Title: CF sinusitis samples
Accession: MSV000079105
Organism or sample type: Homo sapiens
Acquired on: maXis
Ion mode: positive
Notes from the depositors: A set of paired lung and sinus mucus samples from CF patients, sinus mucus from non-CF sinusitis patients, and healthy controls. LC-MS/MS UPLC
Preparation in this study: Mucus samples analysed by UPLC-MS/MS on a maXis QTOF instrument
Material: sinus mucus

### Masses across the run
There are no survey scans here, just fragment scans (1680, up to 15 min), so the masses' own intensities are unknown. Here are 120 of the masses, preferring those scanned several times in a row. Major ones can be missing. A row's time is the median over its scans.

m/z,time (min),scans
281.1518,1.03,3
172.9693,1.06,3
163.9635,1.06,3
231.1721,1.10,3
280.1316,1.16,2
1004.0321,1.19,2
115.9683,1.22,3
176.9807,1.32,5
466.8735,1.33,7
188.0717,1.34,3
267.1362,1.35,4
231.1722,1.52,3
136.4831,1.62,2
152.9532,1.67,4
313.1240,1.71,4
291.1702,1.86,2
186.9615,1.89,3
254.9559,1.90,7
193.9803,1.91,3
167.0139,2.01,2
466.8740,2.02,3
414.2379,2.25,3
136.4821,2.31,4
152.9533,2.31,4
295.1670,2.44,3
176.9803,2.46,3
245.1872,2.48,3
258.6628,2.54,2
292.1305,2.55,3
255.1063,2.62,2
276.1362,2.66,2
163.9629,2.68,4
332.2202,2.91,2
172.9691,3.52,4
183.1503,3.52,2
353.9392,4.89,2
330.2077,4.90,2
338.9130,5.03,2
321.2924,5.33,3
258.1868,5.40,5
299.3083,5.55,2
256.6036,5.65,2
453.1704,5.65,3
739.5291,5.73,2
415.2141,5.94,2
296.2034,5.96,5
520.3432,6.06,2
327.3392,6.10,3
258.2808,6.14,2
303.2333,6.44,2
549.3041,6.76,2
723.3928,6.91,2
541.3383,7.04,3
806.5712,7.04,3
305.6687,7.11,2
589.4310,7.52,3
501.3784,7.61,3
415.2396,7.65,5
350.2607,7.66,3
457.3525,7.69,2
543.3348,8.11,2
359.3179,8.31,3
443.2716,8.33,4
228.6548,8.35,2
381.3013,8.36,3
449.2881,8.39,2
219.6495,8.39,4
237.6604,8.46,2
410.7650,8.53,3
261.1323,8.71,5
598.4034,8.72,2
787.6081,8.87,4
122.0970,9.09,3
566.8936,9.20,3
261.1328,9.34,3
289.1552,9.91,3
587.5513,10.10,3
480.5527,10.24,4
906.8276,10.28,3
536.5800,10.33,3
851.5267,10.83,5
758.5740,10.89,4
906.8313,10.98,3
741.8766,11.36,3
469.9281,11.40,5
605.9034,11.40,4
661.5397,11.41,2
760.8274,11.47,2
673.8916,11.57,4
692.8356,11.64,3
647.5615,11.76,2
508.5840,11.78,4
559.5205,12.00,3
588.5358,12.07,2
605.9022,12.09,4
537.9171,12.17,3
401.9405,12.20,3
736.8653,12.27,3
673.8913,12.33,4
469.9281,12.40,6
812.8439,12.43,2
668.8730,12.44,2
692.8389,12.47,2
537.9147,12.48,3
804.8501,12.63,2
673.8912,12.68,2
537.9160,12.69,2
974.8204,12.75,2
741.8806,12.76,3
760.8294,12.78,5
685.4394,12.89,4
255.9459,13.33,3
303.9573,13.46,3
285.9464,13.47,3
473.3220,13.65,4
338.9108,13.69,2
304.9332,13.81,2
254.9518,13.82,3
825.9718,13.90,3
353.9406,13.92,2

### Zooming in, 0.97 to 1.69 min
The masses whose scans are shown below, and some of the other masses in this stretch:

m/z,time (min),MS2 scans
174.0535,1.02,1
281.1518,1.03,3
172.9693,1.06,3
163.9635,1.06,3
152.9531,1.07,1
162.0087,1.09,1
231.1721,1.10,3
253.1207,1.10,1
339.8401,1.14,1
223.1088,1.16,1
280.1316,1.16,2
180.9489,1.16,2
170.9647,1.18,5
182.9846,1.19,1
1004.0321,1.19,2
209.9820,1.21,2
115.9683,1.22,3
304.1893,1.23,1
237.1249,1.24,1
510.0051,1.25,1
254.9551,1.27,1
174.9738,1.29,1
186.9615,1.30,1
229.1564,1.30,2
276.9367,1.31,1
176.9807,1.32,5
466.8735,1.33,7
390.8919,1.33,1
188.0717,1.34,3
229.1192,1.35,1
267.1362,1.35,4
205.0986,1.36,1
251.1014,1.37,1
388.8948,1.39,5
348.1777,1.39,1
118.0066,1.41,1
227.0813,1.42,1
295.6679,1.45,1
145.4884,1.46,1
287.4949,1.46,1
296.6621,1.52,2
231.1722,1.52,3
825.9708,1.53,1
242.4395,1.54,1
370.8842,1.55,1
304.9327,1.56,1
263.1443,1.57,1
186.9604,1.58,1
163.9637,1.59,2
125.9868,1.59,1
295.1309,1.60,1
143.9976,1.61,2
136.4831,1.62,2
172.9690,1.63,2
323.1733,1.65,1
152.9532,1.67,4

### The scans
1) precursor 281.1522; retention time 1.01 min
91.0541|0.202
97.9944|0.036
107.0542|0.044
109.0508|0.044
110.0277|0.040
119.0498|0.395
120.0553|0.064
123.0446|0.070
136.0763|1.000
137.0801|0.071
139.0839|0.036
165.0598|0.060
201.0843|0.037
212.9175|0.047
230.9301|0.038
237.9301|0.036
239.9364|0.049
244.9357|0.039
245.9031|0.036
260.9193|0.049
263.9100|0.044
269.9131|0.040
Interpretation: Likely formula C14H20N2O4 ([M+H]+, ion C14H21N2O4+). Likely class: Carboxylic acids and derivatives.
Assigned peaks: 91.0541: C7H7+ (C7H14N2O4 lost) | 109.0508: C3H9O4+ (C11H12N2 lost) | 119.0498: C8H7O+ (C6H14N2O3 lost) | 123.0446: C7H7O2+ (C7H14N2O2 lost) | 136.0763: C8H10NO+ (C6H11NO3 lost)

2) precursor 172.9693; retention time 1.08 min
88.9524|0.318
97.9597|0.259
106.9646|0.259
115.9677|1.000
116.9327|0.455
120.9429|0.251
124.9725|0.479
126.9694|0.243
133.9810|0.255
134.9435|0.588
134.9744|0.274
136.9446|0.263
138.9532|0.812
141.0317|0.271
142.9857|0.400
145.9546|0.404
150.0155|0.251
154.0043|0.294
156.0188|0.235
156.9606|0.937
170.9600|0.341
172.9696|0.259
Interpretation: Likely inorganic or metal-containing ion.

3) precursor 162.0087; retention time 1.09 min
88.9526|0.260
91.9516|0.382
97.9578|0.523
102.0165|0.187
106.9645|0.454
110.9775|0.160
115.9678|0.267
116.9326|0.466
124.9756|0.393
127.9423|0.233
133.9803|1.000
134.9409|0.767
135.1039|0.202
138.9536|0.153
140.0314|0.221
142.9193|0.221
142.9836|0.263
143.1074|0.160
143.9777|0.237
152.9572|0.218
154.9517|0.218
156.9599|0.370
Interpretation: Likely inorganic or metal-containing ion.

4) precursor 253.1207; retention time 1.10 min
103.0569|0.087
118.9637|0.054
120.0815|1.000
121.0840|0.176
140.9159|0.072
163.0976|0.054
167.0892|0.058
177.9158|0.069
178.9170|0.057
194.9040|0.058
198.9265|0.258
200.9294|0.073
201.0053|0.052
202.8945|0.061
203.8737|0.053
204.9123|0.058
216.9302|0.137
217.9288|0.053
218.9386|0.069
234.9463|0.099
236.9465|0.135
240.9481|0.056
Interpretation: Ion formula probably C12H17N2O4+.
Assigned peaks: 120.0815: C8H10N+ (C4H7NO4 lost)

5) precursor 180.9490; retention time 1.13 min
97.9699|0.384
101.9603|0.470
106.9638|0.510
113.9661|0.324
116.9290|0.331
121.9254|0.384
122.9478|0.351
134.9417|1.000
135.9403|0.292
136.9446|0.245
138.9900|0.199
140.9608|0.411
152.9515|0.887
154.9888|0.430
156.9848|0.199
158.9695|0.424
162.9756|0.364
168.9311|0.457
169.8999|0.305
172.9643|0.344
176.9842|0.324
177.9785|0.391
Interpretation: Likely inorganic or metal-containing ion.

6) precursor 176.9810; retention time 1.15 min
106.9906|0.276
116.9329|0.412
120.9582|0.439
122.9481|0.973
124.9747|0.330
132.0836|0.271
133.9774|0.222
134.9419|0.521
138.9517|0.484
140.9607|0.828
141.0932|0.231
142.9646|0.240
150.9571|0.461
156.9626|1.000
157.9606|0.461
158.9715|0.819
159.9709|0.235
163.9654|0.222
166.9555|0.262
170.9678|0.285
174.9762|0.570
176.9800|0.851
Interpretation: Likely inorganic or metal-containing ion.

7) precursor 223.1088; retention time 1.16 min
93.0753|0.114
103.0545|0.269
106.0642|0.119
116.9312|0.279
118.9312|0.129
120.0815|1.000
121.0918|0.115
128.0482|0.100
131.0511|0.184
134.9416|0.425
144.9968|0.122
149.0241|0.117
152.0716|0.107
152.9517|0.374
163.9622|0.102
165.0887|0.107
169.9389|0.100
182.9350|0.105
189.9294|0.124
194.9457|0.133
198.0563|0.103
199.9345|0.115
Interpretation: Ion formula probably C11H15N2O3+. Some main peaks are unassigned, so the spectrum may be mixed.

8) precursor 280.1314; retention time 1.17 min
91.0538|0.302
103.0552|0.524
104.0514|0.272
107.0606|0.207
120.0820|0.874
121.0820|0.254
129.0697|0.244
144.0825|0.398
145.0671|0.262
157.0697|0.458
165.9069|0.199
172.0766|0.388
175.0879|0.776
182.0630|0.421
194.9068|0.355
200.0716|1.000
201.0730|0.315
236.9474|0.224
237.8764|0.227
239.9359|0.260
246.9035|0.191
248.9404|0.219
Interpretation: Ion formula probably C13H18N3O4+. Some main peaks are unassigned, so the spectrum may be mixed.

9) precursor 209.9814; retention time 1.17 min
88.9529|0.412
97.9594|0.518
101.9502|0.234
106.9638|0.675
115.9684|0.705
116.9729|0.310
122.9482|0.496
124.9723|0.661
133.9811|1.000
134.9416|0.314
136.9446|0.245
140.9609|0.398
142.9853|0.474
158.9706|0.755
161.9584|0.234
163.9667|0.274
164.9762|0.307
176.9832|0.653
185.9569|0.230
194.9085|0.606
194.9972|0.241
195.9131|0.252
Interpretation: Likely inorganic or metal-containing ion.

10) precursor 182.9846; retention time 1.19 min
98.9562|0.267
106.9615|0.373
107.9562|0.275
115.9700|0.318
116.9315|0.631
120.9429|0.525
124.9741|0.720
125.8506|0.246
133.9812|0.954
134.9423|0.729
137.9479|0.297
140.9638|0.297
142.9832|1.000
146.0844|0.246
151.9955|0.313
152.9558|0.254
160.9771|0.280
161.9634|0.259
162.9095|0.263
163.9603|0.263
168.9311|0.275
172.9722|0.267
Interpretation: Likely inorganic or metal-containing ion.

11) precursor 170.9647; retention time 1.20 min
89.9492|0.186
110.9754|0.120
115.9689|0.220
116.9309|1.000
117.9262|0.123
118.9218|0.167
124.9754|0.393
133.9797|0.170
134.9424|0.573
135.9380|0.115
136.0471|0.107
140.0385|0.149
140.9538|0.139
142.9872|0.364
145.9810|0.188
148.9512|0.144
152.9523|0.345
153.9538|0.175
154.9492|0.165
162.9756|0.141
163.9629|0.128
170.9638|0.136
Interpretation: Likely inorganic or metal-containing ion.

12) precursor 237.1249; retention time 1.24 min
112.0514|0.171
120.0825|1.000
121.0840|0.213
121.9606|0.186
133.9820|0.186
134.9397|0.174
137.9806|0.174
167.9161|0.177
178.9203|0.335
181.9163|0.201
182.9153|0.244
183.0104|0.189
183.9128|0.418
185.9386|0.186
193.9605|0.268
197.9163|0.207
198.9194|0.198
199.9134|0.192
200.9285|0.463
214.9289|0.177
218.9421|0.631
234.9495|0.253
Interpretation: Composition C12H17N2O3+; not identified further. This scan alone may not settle the call. Some main peaks are unassigned, so the spectrum may be mixed.

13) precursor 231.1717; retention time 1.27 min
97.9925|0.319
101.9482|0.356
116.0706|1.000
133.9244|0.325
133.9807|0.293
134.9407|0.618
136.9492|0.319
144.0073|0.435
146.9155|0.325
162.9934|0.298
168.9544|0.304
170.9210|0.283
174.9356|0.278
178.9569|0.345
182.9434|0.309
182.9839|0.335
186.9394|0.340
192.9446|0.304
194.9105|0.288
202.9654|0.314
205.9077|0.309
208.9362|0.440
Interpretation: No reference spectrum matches. Formula: undetermined.

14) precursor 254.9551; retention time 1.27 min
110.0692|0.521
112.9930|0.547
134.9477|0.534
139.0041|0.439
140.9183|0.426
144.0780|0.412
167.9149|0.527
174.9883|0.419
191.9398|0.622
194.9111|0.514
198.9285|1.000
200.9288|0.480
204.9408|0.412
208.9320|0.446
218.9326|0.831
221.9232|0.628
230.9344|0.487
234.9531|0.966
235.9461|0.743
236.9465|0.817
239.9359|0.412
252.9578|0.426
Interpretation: Likely inorganic or metal-containing ion.

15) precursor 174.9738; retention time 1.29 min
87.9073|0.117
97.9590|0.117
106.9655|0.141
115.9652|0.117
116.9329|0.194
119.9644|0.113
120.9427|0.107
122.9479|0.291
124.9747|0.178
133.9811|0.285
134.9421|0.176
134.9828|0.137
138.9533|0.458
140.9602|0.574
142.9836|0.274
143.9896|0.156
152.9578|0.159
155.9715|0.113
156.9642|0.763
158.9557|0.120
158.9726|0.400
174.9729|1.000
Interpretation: Likely inorganic or metal-containing ion.

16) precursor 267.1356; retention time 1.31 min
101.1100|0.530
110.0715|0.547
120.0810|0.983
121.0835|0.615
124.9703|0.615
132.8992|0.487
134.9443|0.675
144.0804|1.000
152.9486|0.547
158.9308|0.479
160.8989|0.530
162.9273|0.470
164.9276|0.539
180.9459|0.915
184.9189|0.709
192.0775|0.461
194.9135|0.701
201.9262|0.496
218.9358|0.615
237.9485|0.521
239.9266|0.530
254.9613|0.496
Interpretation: Ion formula probably C13H19N2O4+. This scan alone may not settle the call. Some main peaks are unassigned, so the spectrum may be mixed.

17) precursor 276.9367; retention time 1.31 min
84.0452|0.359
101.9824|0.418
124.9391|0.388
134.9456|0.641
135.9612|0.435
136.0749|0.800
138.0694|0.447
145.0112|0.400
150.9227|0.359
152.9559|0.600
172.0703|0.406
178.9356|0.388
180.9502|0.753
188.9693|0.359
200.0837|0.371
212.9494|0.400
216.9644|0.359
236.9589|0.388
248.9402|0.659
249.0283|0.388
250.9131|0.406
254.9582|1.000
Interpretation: Likely inorganic or metal-containing ion.

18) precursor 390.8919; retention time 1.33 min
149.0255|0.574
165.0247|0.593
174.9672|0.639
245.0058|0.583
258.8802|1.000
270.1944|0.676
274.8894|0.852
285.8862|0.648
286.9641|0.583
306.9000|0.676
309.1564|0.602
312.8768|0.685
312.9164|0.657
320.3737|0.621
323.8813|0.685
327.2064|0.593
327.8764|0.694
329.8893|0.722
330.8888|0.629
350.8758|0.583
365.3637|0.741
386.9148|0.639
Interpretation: Likely inorganic or metal-containing ion.

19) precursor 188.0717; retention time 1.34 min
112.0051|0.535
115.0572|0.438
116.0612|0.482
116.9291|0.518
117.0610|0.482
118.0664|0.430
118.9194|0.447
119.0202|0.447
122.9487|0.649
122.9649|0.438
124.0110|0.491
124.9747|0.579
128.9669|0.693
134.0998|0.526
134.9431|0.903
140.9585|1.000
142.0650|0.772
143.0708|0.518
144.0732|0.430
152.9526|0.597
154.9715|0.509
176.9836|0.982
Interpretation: Composition C11H10NO2+; not identified further. This scan alone may not settle the call. Some main peaks are unassigned, so the spectrum may be mixed.

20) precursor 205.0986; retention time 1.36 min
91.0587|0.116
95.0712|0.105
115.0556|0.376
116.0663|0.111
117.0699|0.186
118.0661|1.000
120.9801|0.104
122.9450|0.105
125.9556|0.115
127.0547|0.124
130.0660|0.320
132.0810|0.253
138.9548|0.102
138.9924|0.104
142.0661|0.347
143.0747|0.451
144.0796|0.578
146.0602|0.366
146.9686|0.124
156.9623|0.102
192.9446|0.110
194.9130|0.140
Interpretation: [M+H]+ of C11H12N2O2; best candidate, uncertain: Tryptophan, NC(Cc1c[nH]c2ccccc12)C(=O)O. This scan alone may not settle the call.
Chance of each structure for C11H12N2O2 [M+H]+: Tryptophan, NC(Cc1c[nH]c2ccccc12)C(=O)O 0.53 | something else 0.47
Assigned peaks: 115.0556: C9H7+ (C2H6N2O2 lost) | 117.0699: C9H9+ (C2H4N2O2 lost) | 118.0661: C8H8N+ (C3H5NO2 lost) | 127.0547: C10H7+ (CH6N2O2 lost) | 130.0660: C9H8N+ (C2H5NO2 lost) | 132.0810: C9H10N+ (C2H3NO2 lost) | 142.0661: C10H8N+ (CH5NO2 lost) | 143.0747: C10H9N+• | 146.0602: C9H8NO+ (C2H5NO lost)

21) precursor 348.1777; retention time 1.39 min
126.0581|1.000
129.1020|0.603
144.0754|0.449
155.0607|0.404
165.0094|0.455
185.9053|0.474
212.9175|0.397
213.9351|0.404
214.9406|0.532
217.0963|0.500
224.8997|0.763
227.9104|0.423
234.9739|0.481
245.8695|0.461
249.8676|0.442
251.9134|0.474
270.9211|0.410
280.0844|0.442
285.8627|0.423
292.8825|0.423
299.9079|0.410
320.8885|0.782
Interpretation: Ion formula probably C14H26N3O7+. This scan alone may not settle the call. Some main peaks are unassigned, so the spectrum may be mixed.

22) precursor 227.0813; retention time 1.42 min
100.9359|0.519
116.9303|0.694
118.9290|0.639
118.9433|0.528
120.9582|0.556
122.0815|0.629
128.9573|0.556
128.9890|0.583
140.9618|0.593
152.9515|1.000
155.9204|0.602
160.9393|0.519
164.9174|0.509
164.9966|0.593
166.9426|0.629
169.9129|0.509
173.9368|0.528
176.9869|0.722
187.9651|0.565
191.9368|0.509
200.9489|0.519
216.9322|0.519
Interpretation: Elutes with scan 20, and together they fit one molecule, C11H12N2O2, as [M+H]+ there and [M+Na]+ here. The ion is then C11H12N2NaO2+.

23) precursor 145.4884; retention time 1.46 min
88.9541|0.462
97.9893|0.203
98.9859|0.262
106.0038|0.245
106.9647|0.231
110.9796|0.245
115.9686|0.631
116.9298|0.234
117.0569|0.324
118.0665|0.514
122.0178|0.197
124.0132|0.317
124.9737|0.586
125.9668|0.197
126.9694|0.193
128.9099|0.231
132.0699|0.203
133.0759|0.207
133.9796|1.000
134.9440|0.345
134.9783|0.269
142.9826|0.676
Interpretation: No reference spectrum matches. Formula: undetermined.

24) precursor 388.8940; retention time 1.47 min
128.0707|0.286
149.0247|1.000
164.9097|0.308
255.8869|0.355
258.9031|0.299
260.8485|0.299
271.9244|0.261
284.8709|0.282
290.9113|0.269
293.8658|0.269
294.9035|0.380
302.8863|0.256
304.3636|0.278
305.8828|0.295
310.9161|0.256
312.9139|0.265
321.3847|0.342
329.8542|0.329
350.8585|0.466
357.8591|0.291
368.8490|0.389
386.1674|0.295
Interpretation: Likely inorganic or metal-containing ion.

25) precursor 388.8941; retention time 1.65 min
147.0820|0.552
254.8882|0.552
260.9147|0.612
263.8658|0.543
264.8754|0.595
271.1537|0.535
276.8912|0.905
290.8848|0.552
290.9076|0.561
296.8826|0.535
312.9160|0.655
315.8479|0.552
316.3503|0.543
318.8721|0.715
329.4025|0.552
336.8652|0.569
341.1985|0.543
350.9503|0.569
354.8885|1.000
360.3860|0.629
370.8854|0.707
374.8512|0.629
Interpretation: Likely inorganic or metal-containing ion.

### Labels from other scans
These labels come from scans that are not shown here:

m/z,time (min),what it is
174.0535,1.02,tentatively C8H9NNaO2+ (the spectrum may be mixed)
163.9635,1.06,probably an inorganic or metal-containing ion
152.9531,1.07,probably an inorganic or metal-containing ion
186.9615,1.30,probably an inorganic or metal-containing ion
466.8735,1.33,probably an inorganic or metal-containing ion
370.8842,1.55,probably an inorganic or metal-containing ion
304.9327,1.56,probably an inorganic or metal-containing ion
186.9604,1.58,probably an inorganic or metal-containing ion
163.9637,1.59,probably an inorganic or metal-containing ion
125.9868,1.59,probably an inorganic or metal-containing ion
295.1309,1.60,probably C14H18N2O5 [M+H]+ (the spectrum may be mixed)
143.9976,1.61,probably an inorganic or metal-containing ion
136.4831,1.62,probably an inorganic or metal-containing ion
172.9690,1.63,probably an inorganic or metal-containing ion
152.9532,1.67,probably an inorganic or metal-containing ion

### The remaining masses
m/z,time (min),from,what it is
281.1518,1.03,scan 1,probably C14H20N2O4 [M+H]+
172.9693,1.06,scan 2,probably an inorganic or metal-containing ion
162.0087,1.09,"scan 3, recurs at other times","probably an inorganic or metal-containing ion (perhaps background, or a peak's tail)"
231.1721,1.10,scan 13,no label
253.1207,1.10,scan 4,tentatively C12H17N2O4+
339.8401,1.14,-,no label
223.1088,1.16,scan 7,tentatively C11H15N2O3+ (the spectrum may be mixed)
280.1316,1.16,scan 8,tentatively C13H18N3O4+ (the spectrum may be mixed)
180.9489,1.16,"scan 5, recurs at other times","probably an inorganic or metal-containing ion (perhaps background, or a peak's tail)"
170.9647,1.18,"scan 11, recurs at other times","probably an inorganic or metal-containing ion (perhaps background, or a peak's tail)"
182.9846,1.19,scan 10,probably an inorganic or metal-containing ion
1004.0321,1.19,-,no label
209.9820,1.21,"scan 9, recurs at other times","probably an inorganic or metal-containing ion (perhaps background, or a peak's tail)"
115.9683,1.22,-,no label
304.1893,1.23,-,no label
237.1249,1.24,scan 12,probably C12H17N2O3+ (the spectrum may be mixed)
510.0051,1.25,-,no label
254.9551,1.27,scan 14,probably an inorganic or metal-containing ion
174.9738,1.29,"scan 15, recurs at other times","probably an inorganic or metal-containing ion (perhaps background, or a peak's tail)"
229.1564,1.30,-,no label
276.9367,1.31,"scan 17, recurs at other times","probably an inorganic or metal-containing ion (perhaps background, or a peak's tail)"
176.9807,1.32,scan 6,probably an inorganic or metal-containing ion
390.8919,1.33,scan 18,probably an inorganic or metal-containing ion
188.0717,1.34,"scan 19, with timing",probably [M+H-NH3]+ of the molecule that gives 205.0986 (tentatively Tryptophan)
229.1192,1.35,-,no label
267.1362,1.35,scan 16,tentatively C13H19N2O4+ (the spectrum may be mixed)
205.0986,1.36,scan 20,"tentatively Tryptophan, C11H12N2O2 [M+H]+"
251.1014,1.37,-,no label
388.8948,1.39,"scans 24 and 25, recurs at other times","probably an inorganic or metal-containing ion (perhaps background, or a peak's tail)"
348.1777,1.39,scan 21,tentatively C14H26N3O7+ (the spectrum may be mixed)
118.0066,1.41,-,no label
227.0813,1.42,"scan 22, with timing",probably [M+Na]+ of the molecule that gives 205.0986 (tentatively Tryptophan)
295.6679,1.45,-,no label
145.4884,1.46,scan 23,no label
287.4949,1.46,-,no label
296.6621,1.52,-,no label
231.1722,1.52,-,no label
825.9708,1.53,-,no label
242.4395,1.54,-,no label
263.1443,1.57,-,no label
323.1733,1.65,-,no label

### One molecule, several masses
- At 1.36 min, 3 masses probably come from one molecule, tentatively Tryptophan (C11H12N2O2): 205.0986 [M+H]+, 227.0813 [M+Na]+ and 188.0717 [M+H-NH3]+.